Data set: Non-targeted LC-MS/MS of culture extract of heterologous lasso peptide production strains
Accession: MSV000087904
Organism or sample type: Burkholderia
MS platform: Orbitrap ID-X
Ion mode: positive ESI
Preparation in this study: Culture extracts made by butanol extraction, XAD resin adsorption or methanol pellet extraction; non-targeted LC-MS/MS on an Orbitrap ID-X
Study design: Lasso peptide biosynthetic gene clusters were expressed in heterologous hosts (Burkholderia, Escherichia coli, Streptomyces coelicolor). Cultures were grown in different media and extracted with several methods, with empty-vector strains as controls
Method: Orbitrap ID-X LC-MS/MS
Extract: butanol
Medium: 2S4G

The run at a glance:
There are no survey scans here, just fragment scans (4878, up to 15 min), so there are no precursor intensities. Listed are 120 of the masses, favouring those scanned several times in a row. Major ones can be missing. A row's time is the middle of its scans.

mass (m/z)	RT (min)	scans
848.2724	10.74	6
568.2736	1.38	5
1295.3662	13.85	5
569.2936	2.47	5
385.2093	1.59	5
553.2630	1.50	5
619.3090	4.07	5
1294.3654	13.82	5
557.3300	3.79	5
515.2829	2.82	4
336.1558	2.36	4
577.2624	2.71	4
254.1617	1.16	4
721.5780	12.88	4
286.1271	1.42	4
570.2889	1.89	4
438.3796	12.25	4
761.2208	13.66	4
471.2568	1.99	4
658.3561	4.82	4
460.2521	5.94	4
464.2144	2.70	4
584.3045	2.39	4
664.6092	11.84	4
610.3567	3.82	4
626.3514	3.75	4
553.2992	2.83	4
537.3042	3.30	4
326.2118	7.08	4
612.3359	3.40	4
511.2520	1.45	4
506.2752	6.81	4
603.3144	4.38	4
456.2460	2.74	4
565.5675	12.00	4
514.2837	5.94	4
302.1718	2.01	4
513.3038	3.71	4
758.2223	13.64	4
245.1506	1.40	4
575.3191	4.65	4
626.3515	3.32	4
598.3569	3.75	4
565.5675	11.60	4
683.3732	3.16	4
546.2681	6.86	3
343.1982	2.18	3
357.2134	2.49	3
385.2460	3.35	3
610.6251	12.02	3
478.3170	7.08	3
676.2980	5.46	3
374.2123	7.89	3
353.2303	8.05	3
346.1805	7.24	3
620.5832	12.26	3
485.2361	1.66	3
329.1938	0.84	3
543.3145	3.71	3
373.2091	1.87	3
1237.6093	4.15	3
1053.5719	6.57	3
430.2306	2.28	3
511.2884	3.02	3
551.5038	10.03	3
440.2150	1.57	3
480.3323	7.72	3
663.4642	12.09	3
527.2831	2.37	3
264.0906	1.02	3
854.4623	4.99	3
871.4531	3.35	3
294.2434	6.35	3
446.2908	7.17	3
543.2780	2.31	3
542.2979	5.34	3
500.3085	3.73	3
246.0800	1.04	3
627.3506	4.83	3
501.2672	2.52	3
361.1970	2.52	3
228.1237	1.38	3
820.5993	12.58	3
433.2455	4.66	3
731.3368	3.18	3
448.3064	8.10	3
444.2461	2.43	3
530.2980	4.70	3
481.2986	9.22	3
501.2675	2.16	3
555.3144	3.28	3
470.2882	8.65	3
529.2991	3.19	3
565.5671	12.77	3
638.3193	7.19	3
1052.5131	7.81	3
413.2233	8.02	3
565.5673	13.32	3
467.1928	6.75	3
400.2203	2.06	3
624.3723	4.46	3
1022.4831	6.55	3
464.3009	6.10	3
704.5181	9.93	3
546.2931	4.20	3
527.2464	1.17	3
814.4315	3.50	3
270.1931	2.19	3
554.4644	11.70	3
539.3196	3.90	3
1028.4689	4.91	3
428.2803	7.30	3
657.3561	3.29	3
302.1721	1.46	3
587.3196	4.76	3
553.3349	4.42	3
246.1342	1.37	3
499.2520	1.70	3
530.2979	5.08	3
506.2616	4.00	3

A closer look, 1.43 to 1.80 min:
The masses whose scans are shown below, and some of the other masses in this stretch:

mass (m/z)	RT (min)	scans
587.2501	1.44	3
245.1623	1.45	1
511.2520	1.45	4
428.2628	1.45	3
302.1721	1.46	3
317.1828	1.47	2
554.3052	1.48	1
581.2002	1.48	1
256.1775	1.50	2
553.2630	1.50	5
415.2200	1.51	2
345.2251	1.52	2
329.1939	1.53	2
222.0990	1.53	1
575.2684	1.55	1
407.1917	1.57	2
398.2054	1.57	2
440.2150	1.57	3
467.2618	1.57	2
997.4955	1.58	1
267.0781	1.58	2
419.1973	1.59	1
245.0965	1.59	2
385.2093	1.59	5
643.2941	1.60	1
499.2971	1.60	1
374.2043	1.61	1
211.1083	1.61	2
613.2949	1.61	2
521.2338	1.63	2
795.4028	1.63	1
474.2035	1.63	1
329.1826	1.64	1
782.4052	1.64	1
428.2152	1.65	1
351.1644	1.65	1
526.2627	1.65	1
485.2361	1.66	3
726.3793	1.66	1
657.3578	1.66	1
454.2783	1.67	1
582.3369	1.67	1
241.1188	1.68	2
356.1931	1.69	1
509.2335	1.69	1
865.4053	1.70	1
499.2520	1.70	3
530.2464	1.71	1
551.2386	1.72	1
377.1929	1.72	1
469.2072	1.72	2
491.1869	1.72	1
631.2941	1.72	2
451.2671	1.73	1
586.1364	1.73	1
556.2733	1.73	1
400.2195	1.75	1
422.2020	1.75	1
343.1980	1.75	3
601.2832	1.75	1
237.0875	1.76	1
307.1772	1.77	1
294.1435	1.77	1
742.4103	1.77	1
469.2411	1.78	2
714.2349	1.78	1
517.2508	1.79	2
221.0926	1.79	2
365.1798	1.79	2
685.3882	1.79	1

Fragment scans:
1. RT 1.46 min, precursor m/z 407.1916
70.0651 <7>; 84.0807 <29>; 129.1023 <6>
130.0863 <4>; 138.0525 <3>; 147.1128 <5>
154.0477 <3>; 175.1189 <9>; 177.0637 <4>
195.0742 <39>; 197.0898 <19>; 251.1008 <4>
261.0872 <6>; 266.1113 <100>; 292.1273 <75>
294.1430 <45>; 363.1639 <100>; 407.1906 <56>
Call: Small ions: 129.1023 C6H13N2O+, 84.0807 C5H10N+, 70.0651 C4H8N+. Formula: undetermined. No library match.

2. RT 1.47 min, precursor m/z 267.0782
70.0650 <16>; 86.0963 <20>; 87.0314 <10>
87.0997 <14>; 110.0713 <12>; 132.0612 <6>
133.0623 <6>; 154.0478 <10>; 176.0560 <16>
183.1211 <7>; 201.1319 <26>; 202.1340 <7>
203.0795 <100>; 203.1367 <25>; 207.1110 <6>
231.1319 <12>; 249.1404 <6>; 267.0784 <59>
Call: Small ions: 86.0963 C5H12N+, 70.0650 C4H8N+. Formula: undetermined. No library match.

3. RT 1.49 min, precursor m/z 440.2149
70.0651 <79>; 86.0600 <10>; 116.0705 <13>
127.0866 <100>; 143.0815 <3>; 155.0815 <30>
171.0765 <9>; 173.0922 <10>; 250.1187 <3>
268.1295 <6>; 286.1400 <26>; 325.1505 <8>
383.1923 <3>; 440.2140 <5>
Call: Tentatively NCC(=O)N1CCCC1C(=O)N1CC(O)CC1C(=O)NCC(=O)N1CCCC1C(=O)O or a related isomer (C19H29N5O7, [M+H]+). Confidence 0.70.
Fragment ions:
  70.0651: C4H8N+
  86.0600: C4H8NO+
  116.0705: C5H10NO2+
  127.0866: C6H11N2O+
  155.0815: C7H11N2O2+
  171.0765: C7H11N2O3+
  173.0922: C7H13N2O3+
  268.1295: C12H18N3O4+ (C7H12N2O3 lost)
  286.1400: C12H20N3O5+ (C7H10N2O2 lost)
  325.1505: C14H21N4O5+ (C5H9NO2 lost)
  440.2140: C19H30N5O7+ precursor

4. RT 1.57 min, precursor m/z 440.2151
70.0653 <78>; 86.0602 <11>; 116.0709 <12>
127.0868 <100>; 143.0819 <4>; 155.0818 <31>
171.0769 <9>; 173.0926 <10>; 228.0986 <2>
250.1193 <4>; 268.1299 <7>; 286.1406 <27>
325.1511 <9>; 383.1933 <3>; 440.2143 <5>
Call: Tentatively NCC(=O)N1CCCC1C(=O)N1CC(O)CC1C(=O)NCC(=O)N1CCCC1C(=O)O or a related isomer (C19H29N5O7, [M+H]+). Confidence 0.70.
Fragment ions:
  70.0653: C4H8N+
  86.0602: C4H8NO+
  116.0709: C5H10NO2+
  127.0868: C6H11N2O+
  155.0818: C7H11N2O2+
  171.0769: C7H11N2O3+
  173.0926: C7H13N2O3+
  268.1299: C12H18N3O4+ (C7H12N2O3 lost)
  286.1406: C12H20N3O5+ (C7H10N2O2 lost)
  325.1511: C14H21N4O5+ (C5H9NO2 lost)
  440.2143: C19H30N5O7+ precursor

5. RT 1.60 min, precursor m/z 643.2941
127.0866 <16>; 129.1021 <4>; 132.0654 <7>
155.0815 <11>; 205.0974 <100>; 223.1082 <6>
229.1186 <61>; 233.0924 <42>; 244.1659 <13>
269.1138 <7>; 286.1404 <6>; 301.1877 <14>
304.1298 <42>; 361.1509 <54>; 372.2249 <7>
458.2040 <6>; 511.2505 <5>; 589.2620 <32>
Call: Mass differences fit 3 H2O to 589.2620. Small ions: 155.0815 C7H11N2O2+, 132.0654 C5H10NO3+, 127.0866 C6H11N2O+. Formula: undetermined. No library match.

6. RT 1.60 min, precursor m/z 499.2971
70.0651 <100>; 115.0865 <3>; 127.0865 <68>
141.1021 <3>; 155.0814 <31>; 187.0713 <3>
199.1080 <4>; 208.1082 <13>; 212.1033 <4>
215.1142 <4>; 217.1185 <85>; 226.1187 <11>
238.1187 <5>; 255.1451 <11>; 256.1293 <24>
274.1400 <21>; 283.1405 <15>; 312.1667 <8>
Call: Small ions: 155.0814 C7H11N2O2+, 127.0865 C6H11N2O+, 70.0651 C4H8N+. Formula: undetermined. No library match.

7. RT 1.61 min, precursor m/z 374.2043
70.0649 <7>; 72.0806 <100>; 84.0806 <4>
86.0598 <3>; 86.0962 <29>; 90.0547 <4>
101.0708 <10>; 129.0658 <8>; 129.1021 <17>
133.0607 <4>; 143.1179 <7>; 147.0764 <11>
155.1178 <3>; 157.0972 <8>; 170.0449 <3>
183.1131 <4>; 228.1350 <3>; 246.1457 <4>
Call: Ion C15H28N5O6+, likely [M+H]+ of C15H27N5O6; structure open. Confidence 0.79.
Chance of each structure for C15H27N5O6 [M+H]+:
  Gln-Val-Gln, CC(C)C(NC(=O)C(N)CCC(N)=O)C(=O)NC(CCC(N)=O)C(=O)O: 0.19
  not listed: 0.81
Fragment ions:
  70.0649: C4H8N+
  72.0806: C4H10N+
  86.0962: C5H12N+
  90.0547: C3H8NO2+
  101.0708: C4H9N2O+
  129.0658: C5H9N2O2+
  129.1021: C6H13N2O+
  133.0607: C4H9N2O3+
  143.1179: C7H15N2O+
  147.0764: C5H11N2O3+
  157.0972: C7H13N2O2+
  183.1131: C9H15N2O2+ (C6H13N3O4 lost)
  246.1457: C10H20N3O4+ (C5H8N2O2 lost)

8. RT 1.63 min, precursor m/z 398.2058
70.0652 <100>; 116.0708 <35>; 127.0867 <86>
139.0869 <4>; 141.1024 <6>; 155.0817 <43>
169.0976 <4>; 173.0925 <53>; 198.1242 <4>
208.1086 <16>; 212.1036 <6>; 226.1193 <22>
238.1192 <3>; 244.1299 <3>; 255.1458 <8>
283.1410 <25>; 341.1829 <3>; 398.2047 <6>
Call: Likely CC(NC(=O)C1CCCN1C(=O)CN)C(=O)NCC(=O)N1CCCC1C(=O)O or a close isomer (C17H27N5O6, [M+H]+). Confidence 0.79. Class: Polypeptides.
Fragment ions:
  70.0652: C4H8N+
  116.0708: C5H10NO2+
  127.0867: C6H11N2O+
  141.1024: C7H13N2O+
  155.0817: C7H11N2O2+
  169.0976: C8H13N2O2+
  173.0925: C7H13N2O3+
  208.1086: C10H14N3O2+ (C7H14N2O4 lost)
  212.1036: C9H14N3O3+ (C8H14N2O3 lost)
  226.1193: C10H16N3O3+ (C7H12N2O3 lost)
  255.1458: C11H19N4O3+ (C6H9NO3 lost)
  283.1410: C12H19N4O4+ (C5H9NO2 lost)
  398.2047: C17H28N5O6+ precursor

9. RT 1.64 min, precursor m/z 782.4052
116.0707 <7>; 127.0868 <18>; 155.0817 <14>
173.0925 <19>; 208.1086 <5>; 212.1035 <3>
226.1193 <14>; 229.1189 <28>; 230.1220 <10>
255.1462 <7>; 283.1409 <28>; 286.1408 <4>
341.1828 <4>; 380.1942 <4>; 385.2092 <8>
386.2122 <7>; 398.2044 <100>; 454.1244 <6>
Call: Small ions: 173.0925 C7H13N2O3+, 155.0817 C7H11N2O2+, 127.0868 C6H11N2O+, 116.0707 C5H10NO2+. Formula: undetermined. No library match.

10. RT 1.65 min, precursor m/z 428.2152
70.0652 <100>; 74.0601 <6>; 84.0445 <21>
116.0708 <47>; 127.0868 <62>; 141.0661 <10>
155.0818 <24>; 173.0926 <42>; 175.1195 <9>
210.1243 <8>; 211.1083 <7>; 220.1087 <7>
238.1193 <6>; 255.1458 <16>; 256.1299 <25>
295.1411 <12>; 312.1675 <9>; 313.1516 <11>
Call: Ion C18H30N5O7+, likely [M+H]+ of C18H29N5O7; structure open. Confidence 0.97. Class: Polypeptides.
Chance of each structure for C18H29N5O7 [M+H]+:
  CC(O)C(NC(=O)C1CCCN1C(=O)CN)C(=O)NCC(=O)N1CCCC1C(=O)O (in silico): 0.18
  not listed: 0.82
Fragment ions:
  70.0652: C4H8N+
  74.0601: C3H8NO+
  84.0445: C4H6NO+
  116.0708: C5H10NO2+
  127.0868: C6H11N2O+
  141.0661: C6H9N2O2+
  155.0818: C7H11N2O2+
  173.0926: C7H13N2O3+
  175.1195: C6H15N4O2+
  210.1243: C10H16N3O2+
  211.1083: C10H15N2O3+
  220.1087: C11H14N3O2+
  238.1193: C11H16N3O3+ (C7H14N2O4 lost)
  255.1458: C11H19N4O3+ (C7H11NO4 lost)
  256.1299: C11H18N3O4+ (C7H12N2O3 lost)
  295.1411: C13H19N4O4+ (C5H11NO3 lost)
  312.1675: C13H22N5O4+ (C5H8O3 lost)
  313.1516: C13H21N4O5+ (C5H9NO2 lost)

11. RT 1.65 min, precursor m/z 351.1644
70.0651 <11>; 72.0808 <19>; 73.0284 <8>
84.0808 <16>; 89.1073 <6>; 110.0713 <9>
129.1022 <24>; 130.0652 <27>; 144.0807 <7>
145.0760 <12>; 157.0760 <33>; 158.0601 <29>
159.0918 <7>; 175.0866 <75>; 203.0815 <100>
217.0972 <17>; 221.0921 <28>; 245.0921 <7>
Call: Ion C14H24N4NaO5+, likely [M+Na]+ of C14H24N4O5; structure open. Confidence 0.90. Class: Polypeptides. This scan alone may not settle the call.
Chance of each structure for C14H24N4O5 [M+Na]+:
  CC(C)C(NC(=O)C1CCCN1C(=O)CN)C(=O)NCC(=O)O (in silico): 0.15
  CC(C)C(NC(=O)CNC(=O)C1CCCN1)C(=O)NCC(=O)O (in silico): 0.03
  not listed: 0.82
Fragment ions:
  70.0651: C4H8N+
  72.0808: C4H10N+
  73.0284: C3H5O2+
  84.0808: C5H10N+
  89.1073: C4H13N2+
  110.0713: C5H8N3+
  129.1022: C6H13N2O+
  130.0652: C9H8N+
  144.0807: C10H10N+
  145.0760: C9H9N2+
  157.0760: C10H9N2+
  158.0601: C10H8NO+
  159.0918: C10H11N2+
  175.0866: C10H11N2O+
  203.0815: C11H11N2O2+
  217.0972: C12H13N2O2+
  221.0921: C11H13N2O3+
  245.0921: C13H13N2O3+

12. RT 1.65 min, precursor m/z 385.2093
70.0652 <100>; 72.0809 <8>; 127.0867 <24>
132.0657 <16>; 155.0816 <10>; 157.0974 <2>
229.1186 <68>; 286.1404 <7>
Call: Ion C17H29N4O6+, likely [M+H]+ of C17H28N4O6; structure open. Confidence 0.99.
Chance of each structure for C17H28N4O6 [M+H]+:
  CC(C)C(N)C(=O)NCC(=O)N1CCCC1C(=O)N1CC(O)CC1C(=O)O (in silico): 0.19
  not listed: 0.81
Fragment ions:
  70.0652: C4H8N+
  72.0809: C4H10N+
  127.0867: C6H11N2O+
  132.0657: C5H10NO3+
  155.0816: C7H11N2O2+
  229.1186: C10H17N2O4+ (C7H12N2O2 lost)
  286.1404: C12H20N3O5+ (C5H9NO lost)

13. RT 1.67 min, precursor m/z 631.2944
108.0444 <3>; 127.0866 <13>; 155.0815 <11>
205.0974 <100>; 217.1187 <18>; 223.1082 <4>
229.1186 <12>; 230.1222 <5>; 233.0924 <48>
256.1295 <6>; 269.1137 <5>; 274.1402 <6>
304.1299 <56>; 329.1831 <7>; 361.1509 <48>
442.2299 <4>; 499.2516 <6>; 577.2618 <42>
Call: Mass differences fit 3 H2O to 577.2618. Small ions: 155.0815 C7H11N2O2+, 127.0866 C6H11N2O+. Candidate ion formulas, none certain: C26H43N6O12+, score 0.10. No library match.

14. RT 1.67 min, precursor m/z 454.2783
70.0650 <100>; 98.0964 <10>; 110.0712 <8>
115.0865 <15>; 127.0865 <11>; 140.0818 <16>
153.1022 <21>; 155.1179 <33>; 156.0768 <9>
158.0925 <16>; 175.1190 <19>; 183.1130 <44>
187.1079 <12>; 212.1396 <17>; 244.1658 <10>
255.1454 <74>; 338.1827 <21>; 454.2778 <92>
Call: Ion C20H36N7O5+, likely [M+H]+ of C20H35N7O5; structure open. Confidence 0.77.
Fragment ions:
  70.0650: C4H8N+
  98.0964: C6H12N+
  110.0712: C5H8N3+
  115.0865: C5H11N2O+
  127.0865: C6H11N2O+
  140.0818: C6H10N3O+
  153.1022: C8H13N2O+
  155.1179: C8H15N2O+
  156.0768: C6H10N3O2+
  158.0925: C6H12N3O2+
  175.1190: C6H15N4O2+
  183.1130: C9H15N2O2+
  187.1079: C8H15N2O3+
  212.1396: C10H18N3O2+
  244.1658: C11H22N3O3+
  255.1454: C11H19N4O3+ (C9H17N3O2 lost)
  338.1827: C15H24N5O4+ (C5H12N2O lost)
  454.2778: C20H36N7O5+ precursor

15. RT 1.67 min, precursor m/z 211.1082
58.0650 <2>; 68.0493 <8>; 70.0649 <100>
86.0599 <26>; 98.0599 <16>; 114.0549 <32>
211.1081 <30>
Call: Tentatively Cyclic-Pro-hyp, O=C1C2CC(O)CN2C(=O)C2CCCN12 or a related isomer (C10H14N2O3, [M+H]+). Confidence 0.60. Class: Carboxylic acids and derivatives.
Fragment ions:
  68.0493: C4H6N+ (C6H9NO3 lost)
  70.0649: C4H8N+ (C6H7NO3 lost)
  86.0599: C4H8NO+ (C6H7NO2 lost)
  98.0599: C5H8NO+ (C5H7NO2 lost)
  114.0549: C5H8NO2+ (C5H7NO lost)
  211.1081: C10H15N2O3+ precursor

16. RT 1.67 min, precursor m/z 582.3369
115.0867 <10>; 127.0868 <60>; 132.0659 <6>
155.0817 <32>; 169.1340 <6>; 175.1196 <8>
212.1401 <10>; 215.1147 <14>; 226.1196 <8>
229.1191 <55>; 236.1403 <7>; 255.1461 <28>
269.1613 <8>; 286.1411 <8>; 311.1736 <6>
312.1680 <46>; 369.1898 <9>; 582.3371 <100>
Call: Ion C25H44N9O7+, likely [M+H]+ of C25H43N9O7; structure open. Confidence 0.99.
Fragment ions:
  115.0867: C5H11N2O+
  127.0868: C6H11N2O+
  132.0659: C5H10NO3+
  155.0817: C7H11N2O2+
  169.1340: C9H17N2O+
  175.1196: C6H15N4O2+
  212.1401: C10H18N3O2+
  215.1147: C8H15N4O3+
  226.1196: C10H16N3O3+
  236.1403: C12H18N3O2+
  255.1461: C11H19N4O3+
  269.1613: C12H21N4O3+
  311.1736: C15H19N8+
  582.3371: C25H44N9O7+ precursor

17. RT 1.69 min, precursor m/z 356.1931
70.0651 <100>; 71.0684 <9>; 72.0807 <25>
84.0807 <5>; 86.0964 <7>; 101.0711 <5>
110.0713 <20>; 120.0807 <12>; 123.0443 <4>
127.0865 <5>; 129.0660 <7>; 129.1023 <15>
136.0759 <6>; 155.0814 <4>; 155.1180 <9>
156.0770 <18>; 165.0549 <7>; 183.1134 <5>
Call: Ion formula probably C15H26N5O5+. This ion alone may not settle the call. Confidence 0.53.
Fragment ions:
  70.0651: C4H8N+
  72.0807: C4H10N+
  84.0807: C5H10N+
  86.0964: C5H12N+
  101.0711: C4H9N2O+
  110.0713: C5H8N3+
  120.0807: C8H10N+
  123.0443: C7H7O2+
  127.0865: C6H11N2O+
  129.0660: C5H9N2O2+
  129.1023: C6H13N2O+
  136.0759: C8H10NO+
  155.0814: C7H11N2O2+
  155.1180: C8H15N2O+
  156.0770: C6H10N3O2+
  165.0549: C9H9O3+ (C6H17N5O2 lost)
  183.1134: C9H15N2O2+ (C6H11N3O3 lost)

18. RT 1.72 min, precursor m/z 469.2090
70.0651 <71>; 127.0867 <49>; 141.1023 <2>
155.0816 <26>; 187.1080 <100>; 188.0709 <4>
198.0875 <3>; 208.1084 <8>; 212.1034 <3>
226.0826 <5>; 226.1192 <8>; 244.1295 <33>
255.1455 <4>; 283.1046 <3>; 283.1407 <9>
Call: Ion formula probably C24H29N4O6+. This ion alone may not settle the call. Confidence 0.56.
Fragment ions:
  70.0651: C4H8N+
  127.0867: C6H11N2O+
  155.0816: C7H11N2O2+
  187.1080: C8H15N2O3+
  188.0709: C11H10NO2+
  208.1084: C10H14N3O2+
  226.0826: C9H12N3O4+
  226.1192: C10H16N3O3+
  244.1295: C10H18N3O4+
  255.1455: C11H19N4O3+
  283.1407: C12H19N4O4+ (C12H10O2 lost)

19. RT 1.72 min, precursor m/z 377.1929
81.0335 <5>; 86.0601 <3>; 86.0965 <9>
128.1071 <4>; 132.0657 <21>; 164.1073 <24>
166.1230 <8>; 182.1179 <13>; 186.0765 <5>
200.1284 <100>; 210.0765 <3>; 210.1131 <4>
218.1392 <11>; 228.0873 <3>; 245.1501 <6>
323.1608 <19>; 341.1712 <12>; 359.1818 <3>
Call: Ion C16H29N2O8+, likely [M+H]+ of C16H28N2O8; structure open. Confidence 0.81.
Fragment ions:
  81.0335: C5H5O+
  86.0965: C5H12N+
  132.0657: C5H10NO3+
  164.1073: C10H14NO+
  166.1230: C10H16NO+
  182.1179: C10H16NO2+ (C6H13NO6 lost)
  186.0765: C8H12NO4+ (C8H17NO4 lost)
  200.1284: C10H18NO3+ (C6H11NO5 lost)
  210.1131: C11H16NO3+ (C5H13NO5 lost)
  218.1392: C10H20NO4+ (C6H9NO4 lost)
  245.1501: C11H21N2O4+ (C5H8O4 lost)
  323.1608: C16H23N2O5+ (3 H2O lost)
  341.1712: C16H25N2O6+ (2 H2O lost)

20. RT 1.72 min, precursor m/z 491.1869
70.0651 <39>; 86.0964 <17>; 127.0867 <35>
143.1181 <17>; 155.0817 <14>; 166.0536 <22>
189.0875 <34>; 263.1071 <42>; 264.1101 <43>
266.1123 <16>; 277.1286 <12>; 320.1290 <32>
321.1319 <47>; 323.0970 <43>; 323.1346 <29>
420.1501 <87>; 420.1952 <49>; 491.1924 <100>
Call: Small ions: 155.0817 C7H11N2O2+, 143.1181 C7H15N2O+, 127.0867 C6H11N2O+, 86.0964 C5H12N+, 70.0651 C4H8N+. Formula: undetermined. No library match.

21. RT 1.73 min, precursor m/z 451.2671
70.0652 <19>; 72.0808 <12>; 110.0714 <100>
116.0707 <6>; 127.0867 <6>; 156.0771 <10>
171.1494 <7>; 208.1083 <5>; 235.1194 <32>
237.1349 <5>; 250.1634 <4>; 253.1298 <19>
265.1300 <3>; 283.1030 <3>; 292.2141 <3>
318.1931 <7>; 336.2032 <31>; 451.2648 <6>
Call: Ion C21H35N6O5+, likely [M+H]+ of C21H34N6O5; structure open. Confidence 0.98. Class: Polypeptides.
Chance of each structure for C21H34N6O5 [M+H]+:
  CC(C)C(N)C(=O)NC(C(=O)NC(Cc1cnc[nH]1)C(=O)N1CCCC1C(=O)O)C(C)C (in silico): 0.20
  not listed: 0.80
Fragment ions:
  70.0652: C4H8N+
  72.0808: C4H10N+
  110.0714: C5H8N3+
  116.0707: C5H10NO2+
  127.0867: C6H11N2O+
  156.0771: C6H10N3O2+
  171.1494: C9H19N2O+
  208.1083: C10H14N3O2+
  235.1194: C11H15N4O2+
  237.1349: C11H17N4O2+
  253.1298: C11H17N4O3+ (C10H18N2O2 lost)
  318.1931: C16H24N5O2+ (C5H11NO3 lost)
  336.2032: C16H26N5O3+ (C5H9NO2 lost)
  451.2648: C21H35N6O5+ precursor

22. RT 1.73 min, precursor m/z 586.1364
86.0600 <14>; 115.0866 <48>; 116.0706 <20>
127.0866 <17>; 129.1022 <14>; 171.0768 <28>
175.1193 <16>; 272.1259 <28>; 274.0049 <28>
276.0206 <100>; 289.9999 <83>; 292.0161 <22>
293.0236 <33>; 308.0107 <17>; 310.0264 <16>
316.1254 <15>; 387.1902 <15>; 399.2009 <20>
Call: Small ions: 171.0768 C7H11N2O3+, 129.1022 C6H13N2O+, 127.0866 C6H11N2O+, 116.0706 C5H10NO2+, 115.0866 C5H11N2O+, 86.0600 C4H8NO+. Formula: undetermined. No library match.

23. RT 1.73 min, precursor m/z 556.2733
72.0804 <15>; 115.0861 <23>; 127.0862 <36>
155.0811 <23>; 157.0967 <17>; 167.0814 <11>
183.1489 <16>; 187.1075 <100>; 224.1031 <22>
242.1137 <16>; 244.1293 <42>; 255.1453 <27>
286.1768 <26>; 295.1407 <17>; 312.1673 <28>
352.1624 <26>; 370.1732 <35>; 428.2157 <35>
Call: Ion C23H38N7O9+, likely [M+H]+ of C23H37N7O9; structure open. Confidence 0.92. Class: Polypeptides.
Chance of each structure for C23H37N7O9 [M+H]+:
  CC(N)C(=O)NCC(=O)N1CCCC1C(=O)NC(CO)C(=O)NCC(=O)N1CCCC1C(=O)NC(C)C(=O)O (in silico): 0.11
  not listed: 0.89
Fragment ions:
  72.0804: C4H10N+
  115.0861: C5H11N2O+
  127.0862: C6H11N2O+
  155.0811: C7H11N2O2+
  157.0967: C7H13N2O2+
  167.0814: C8H11N2O2+
  183.1489: C10H19N2O+
  187.1075: C8H15N2O3+
  224.1031: C10H14N3O3+
  242.1137: C10H16N3O4+
  244.1293: C10H18N3O4+
  255.1453: C11H19N4O3+
  295.1407: C13H19N4O4+
  312.1673: C13H22N5O4+
  352.1624: C15H22N5O5+
  370.1732: C15H24N5O6+ (C8H14N2O3 lost)

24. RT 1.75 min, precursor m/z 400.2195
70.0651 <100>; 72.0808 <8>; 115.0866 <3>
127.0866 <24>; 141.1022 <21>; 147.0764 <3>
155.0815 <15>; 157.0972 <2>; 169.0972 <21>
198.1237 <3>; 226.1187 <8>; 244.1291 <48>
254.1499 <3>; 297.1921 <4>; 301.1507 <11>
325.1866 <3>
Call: Ion C17H30N5O6+, likely [M+H]+ of C17H29N5O6; structure open. Confidence 0.99. Class: Polypeptides.
Chance of each structure for C17H29N5O6 [M+H]+:
  CC(NC(=O)C1CCCN1C(=O)CNC(=O)C(N)C(C)C)C(=O)NCC(=O)O (in silico): 0.20
  not listed: 0.80
Fragment ions:
  70.0651: C4H8N+
  72.0808: C4H10N+
  127.0866: C6H11N2O+
  141.1022: C7H13N2O+
  155.0815: C7H11N2O2+
  169.0972: C8H13N2O2+
  226.1187: C10H16N3O3+ (C7H14N2O3 lost)
  244.1291: C10H18N3O4+ (C7H12N2O2 lost)
  297.1921: C14H25N4O3+ (C3H5NO3 lost)
  301.1507: C12H21N4O5+ (C5H9NO lost)

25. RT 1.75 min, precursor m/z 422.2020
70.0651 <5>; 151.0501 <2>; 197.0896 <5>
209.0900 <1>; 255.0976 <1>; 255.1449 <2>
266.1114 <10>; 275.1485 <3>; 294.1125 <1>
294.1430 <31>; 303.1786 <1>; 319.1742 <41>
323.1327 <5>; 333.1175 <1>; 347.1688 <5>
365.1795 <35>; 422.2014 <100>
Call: Appears at about the same time as scan 24, and the two masses fit one molecule, C17H29N5O6, as [M+H]+ there and [M+Na]+ here. That would make the ion C17H29N5NaO6+.
Chance of each structure for C17H29N5O6 [M+Na]+:
  CC(NC(=O)C1CCCN1C(=O)CNC(=O)C(N)C(C)C)C(=O)NCC(=O)O (in silico): 0.21
  not listed: 0.79
Fragment ions:
  70.0651: C4H8N+
  151.0501: C7H7N2O2+
  197.0896: C7H14N2NaO3+
  255.1449: C11H19N4O3+ (C6H10NNaO3 lost)
  266.1114: C10H17N3NaO4+ (C7H12N2O2 lost)
  294.1430: C12H21N3NaO4+ (C5H8N2O2 lost)
  319.1742: C14H24N4NaO3+ (C3H5NO3 lost)
  323.1327: C12H20N4NaO5+ (C5H9NO lost)
  347.1688: C15H24N4NaO4+ (C2H5NO2 lost)
  365.1795: C15H26N4NaO5+ (C2H3NO lost)
  422.2014: C17H29N5NaO6+ precursor

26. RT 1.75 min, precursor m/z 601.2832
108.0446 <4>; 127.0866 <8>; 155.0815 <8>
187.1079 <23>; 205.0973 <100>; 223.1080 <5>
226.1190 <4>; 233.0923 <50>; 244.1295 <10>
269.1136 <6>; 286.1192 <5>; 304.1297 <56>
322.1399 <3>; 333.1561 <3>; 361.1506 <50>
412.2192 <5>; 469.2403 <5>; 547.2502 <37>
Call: Mass differences fit 3 H2O to 547.2502. Small ions: 155.0815 C7H11N2O2+, 127.0866 C6H11N2O+. Formula: undetermined. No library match.

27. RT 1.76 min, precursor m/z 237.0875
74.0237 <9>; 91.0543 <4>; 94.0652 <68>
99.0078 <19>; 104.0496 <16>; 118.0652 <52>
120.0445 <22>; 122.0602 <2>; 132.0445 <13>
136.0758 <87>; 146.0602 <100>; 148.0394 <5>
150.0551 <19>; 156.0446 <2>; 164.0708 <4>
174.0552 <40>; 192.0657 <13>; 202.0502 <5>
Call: Level 2: Formylkynurenine | C11H12N2O4 | [M+H]+ | NC(CC(=O)c1ccccc1NC=O)C(=O)O. Belongs to Organic oxygen compounds / Organooxygen compounds.
Fragment ions:
  74.0237: C2H4NO2+ (C9H9NO2 lost)
  91.0543: C7H7+ (C4H6N2O4 lost)
  94.0652: C6H8N+ (C5H5NO4 lost)
  99.0078: C4H3O3+ (C7H10N2O lost)
  104.0496: C7H6N+ (C4H7NO4 lost)
  118.0652: C8H8N+ (C3H5NO4 lost)
  120.0445: C7H6NO+ (C4H7NO3 lost)
  122.0602: C7H8NO+ (C4H5NO3 lost)
  132.0445: C8H6NO+ (C3H7NO3 lost)
  136.0758: C8H10NO+ (C3H3NO3 lost)
  146.0602: C9H8NO+ (C2H5NO3 lost)
  148.0394: C8H6NO2+ (C3H7NO2 lost)
  150.0551: C8H8NO2+ (C3H5NO2 lost)
  156.0446: C10H6NO+
  164.0708: C9H10NO2+ (C2H3NO2 lost)
  174.0552: C10H8NO2+ (CH5NO2 lost)
  192.0657: C10H10NO3+ (CH3NO lost)
  202.0502: C11H8NO3+ (H2O + NH3 lost)

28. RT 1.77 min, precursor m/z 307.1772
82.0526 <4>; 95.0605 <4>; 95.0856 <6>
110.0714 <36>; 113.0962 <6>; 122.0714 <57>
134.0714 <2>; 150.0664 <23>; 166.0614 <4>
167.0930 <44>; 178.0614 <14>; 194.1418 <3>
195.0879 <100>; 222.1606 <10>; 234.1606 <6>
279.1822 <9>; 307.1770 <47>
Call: Ion C15H23N4O3+, likely [M+H]+ of C15H22N4O3; structure open. Confidence 0.75.
Fragment ions:
  95.0856: C7H11+
  110.0714: C5H8N3+ (C10H15NO3 lost)
  113.0962: C7H13O+ (C8H10N4O2 lost)
  122.0714: C6H8N3+ (C9H15NO3 lost)
  150.0664: C7H8N3O+ (C8H15NO2 lost)
  167.0930: C7H11N4O+ (C8H12O2 lost)
  178.0614: C8H8N3O2+ (C7H15NO lost)
  195.0879: C8H11N4O2+ (C7H12O lost)
  222.1606: C12H20N3O+ (C3H3NO2 lost)
  234.1606: C13H20N3O+ (C2H3NO2 lost)
  279.1822: C14H23N4O2+ (CO lost)
  307.1770: C15H23N4O3+ precursor

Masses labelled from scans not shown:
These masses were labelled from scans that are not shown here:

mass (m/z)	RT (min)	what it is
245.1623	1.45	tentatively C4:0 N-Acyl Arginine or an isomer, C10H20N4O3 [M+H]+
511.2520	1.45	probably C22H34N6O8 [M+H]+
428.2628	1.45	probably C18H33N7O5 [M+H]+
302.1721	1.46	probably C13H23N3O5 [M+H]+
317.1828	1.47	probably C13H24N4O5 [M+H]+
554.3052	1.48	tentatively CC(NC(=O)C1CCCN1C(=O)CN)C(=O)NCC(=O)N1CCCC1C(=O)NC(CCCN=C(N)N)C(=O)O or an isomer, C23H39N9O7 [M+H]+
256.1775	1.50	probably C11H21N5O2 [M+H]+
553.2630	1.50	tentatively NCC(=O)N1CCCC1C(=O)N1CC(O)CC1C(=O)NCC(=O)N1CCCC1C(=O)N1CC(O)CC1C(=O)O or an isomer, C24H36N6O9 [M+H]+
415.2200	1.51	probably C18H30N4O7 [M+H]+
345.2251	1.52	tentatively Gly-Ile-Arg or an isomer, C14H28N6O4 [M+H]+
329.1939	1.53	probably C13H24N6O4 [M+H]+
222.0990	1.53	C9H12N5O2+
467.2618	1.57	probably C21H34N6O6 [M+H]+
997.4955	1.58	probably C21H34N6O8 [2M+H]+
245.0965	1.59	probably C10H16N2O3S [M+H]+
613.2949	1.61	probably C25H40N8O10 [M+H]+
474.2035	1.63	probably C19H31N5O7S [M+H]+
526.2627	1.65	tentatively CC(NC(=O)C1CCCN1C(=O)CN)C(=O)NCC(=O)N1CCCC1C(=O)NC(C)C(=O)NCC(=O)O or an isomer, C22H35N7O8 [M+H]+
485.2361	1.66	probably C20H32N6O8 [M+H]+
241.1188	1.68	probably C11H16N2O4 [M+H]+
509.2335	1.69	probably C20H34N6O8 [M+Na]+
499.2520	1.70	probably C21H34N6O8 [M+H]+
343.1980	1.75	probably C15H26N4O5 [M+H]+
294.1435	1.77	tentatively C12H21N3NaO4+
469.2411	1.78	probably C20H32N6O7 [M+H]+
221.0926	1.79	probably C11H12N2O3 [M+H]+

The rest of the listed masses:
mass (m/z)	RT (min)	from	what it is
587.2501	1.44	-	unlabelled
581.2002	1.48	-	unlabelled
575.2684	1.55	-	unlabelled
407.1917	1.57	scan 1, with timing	probably [M+Na]+ of the molecule that gives 385.2093 (C17H28N4O6)
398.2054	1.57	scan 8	likely CC(NC(=O)C1CCCN1C(=O)CN)C(=O)NCC(=O)N1CCCC1C(=O)O or an isomer, C17H27N5O6 [M+H]+
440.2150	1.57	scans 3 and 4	tentatively NCC(=O)N1CCCC1C(=O)N1CC(O)CC1C(=O)NCC(=O)N1CCCC1C(=O)O or an isomer, C19H29N5O7 [M+H]+
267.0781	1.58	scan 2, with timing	probably [M+Na]+ of the molecule that gives 245.0965 (C10H16N2O3S)
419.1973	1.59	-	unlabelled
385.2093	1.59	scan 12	probably C17H28N4O6 [M+H]+
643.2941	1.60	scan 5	unlabelled
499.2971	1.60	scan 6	unlabelled
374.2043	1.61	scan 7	probably C15H27N5O6 [M+H]+
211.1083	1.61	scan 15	tentatively Cyclic-Pro-hyp or an isomer, C10H14N2O3 [M+H]+
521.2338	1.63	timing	probably [M+Na]+ of the molecule that gives 499.2520 (C21H34N6O8)
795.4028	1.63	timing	probably [2M+H]+ of the molecule that gives 398.2054 (C17H27N5O6)
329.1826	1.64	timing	probably [M+H]+ of the molecule that gives 351.1644 (C14H24N4O5)
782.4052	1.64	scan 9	unlabelled
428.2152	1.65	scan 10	probably C18H29N5O7 [M+H]+
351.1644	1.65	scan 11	probably C14H24N4O5 [M+Na]+
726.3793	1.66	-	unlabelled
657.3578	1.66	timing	probably [2M+H]+ of the molecule that gives 351.1644 (C14H24N4O5)
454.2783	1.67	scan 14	probably C20H35N7O5 [M+H]+
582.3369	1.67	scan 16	probably C25H43N9O7 [M+H]+
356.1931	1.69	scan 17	tentatively C15H26N5O5+
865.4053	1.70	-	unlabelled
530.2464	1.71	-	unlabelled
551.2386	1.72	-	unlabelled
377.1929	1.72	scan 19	probably C16H28N2O8 [M+H]+
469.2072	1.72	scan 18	tentatively C24H29N4O6+
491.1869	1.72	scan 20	unlabelled
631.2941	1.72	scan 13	unlabelled
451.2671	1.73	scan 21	probably C21H34N6O5 [M+H]+
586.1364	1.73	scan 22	unlabelled
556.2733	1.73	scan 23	probably C23H37N7O9 [M+H]+
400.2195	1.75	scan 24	probably C17H29N5O6 [M+H]+
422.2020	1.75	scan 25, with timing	probably [M+Na]+ of the molecule that gives 400.2195 (C17H29N5O6)
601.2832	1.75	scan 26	unlabelled
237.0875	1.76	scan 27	putatively Formylkynurenine, C11H12N2O4 [M+H]+
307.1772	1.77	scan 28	probably C15H22N4O3 [M+H]+
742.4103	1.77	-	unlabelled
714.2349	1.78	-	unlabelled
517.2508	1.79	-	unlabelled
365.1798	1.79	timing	probably [M+Na]+ of the molecule that gives 343.1980 (C15H26N4O5)
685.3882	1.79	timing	probably [2M+H]+ of the molecule that gives 343.1980 (C15H26N4O5)

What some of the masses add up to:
- At 1.57 min, 2 masses probably come from one molecule, likely CC(NC(=O)C1CCCN1C(=O)CN)C(=O)NCC(=O)N1CCCC1C(=O)O or an isomer (C17H27N5O6): 398.2054 [M+H]+ and 795.4028 [2M+H]+.
- At 1.59 min, 2 masses probably come from one molecule, C10H16N2O3S: 245.0965 [M+H]+ and 267.0781 [M+Na]+.
- At 1.59 min, 2 masses probably come from one molecule, C17H28N4O6: 385.2093 [M+H]+ and 407.1917 [M+Na]+.
- At 1.65 min, 3 masses probably come from one molecule, C14H24N4O5: 351.1644 [M+Na]+, 329.1826 [M+H]+ and 657.3578 [2M+H]+.
- At 1.70 min, 2 masses probably come from one molecule, C21H34N6O8: 499.2520 [M+H]+ and 521.2338 [M+Na]+.
- At 1.75 min, 2 masses probably come from one molecule, C17H29N5O6: 400.2195 [M+H]+ and 422.2020 [M+Na]+.
- At 1.75 min, 3 masses probably come from one molecule, C15H26N4O5: 343.1980 [M+H]+, 365.1798 [M+Na]+ and 685.3882 [2M+H]+.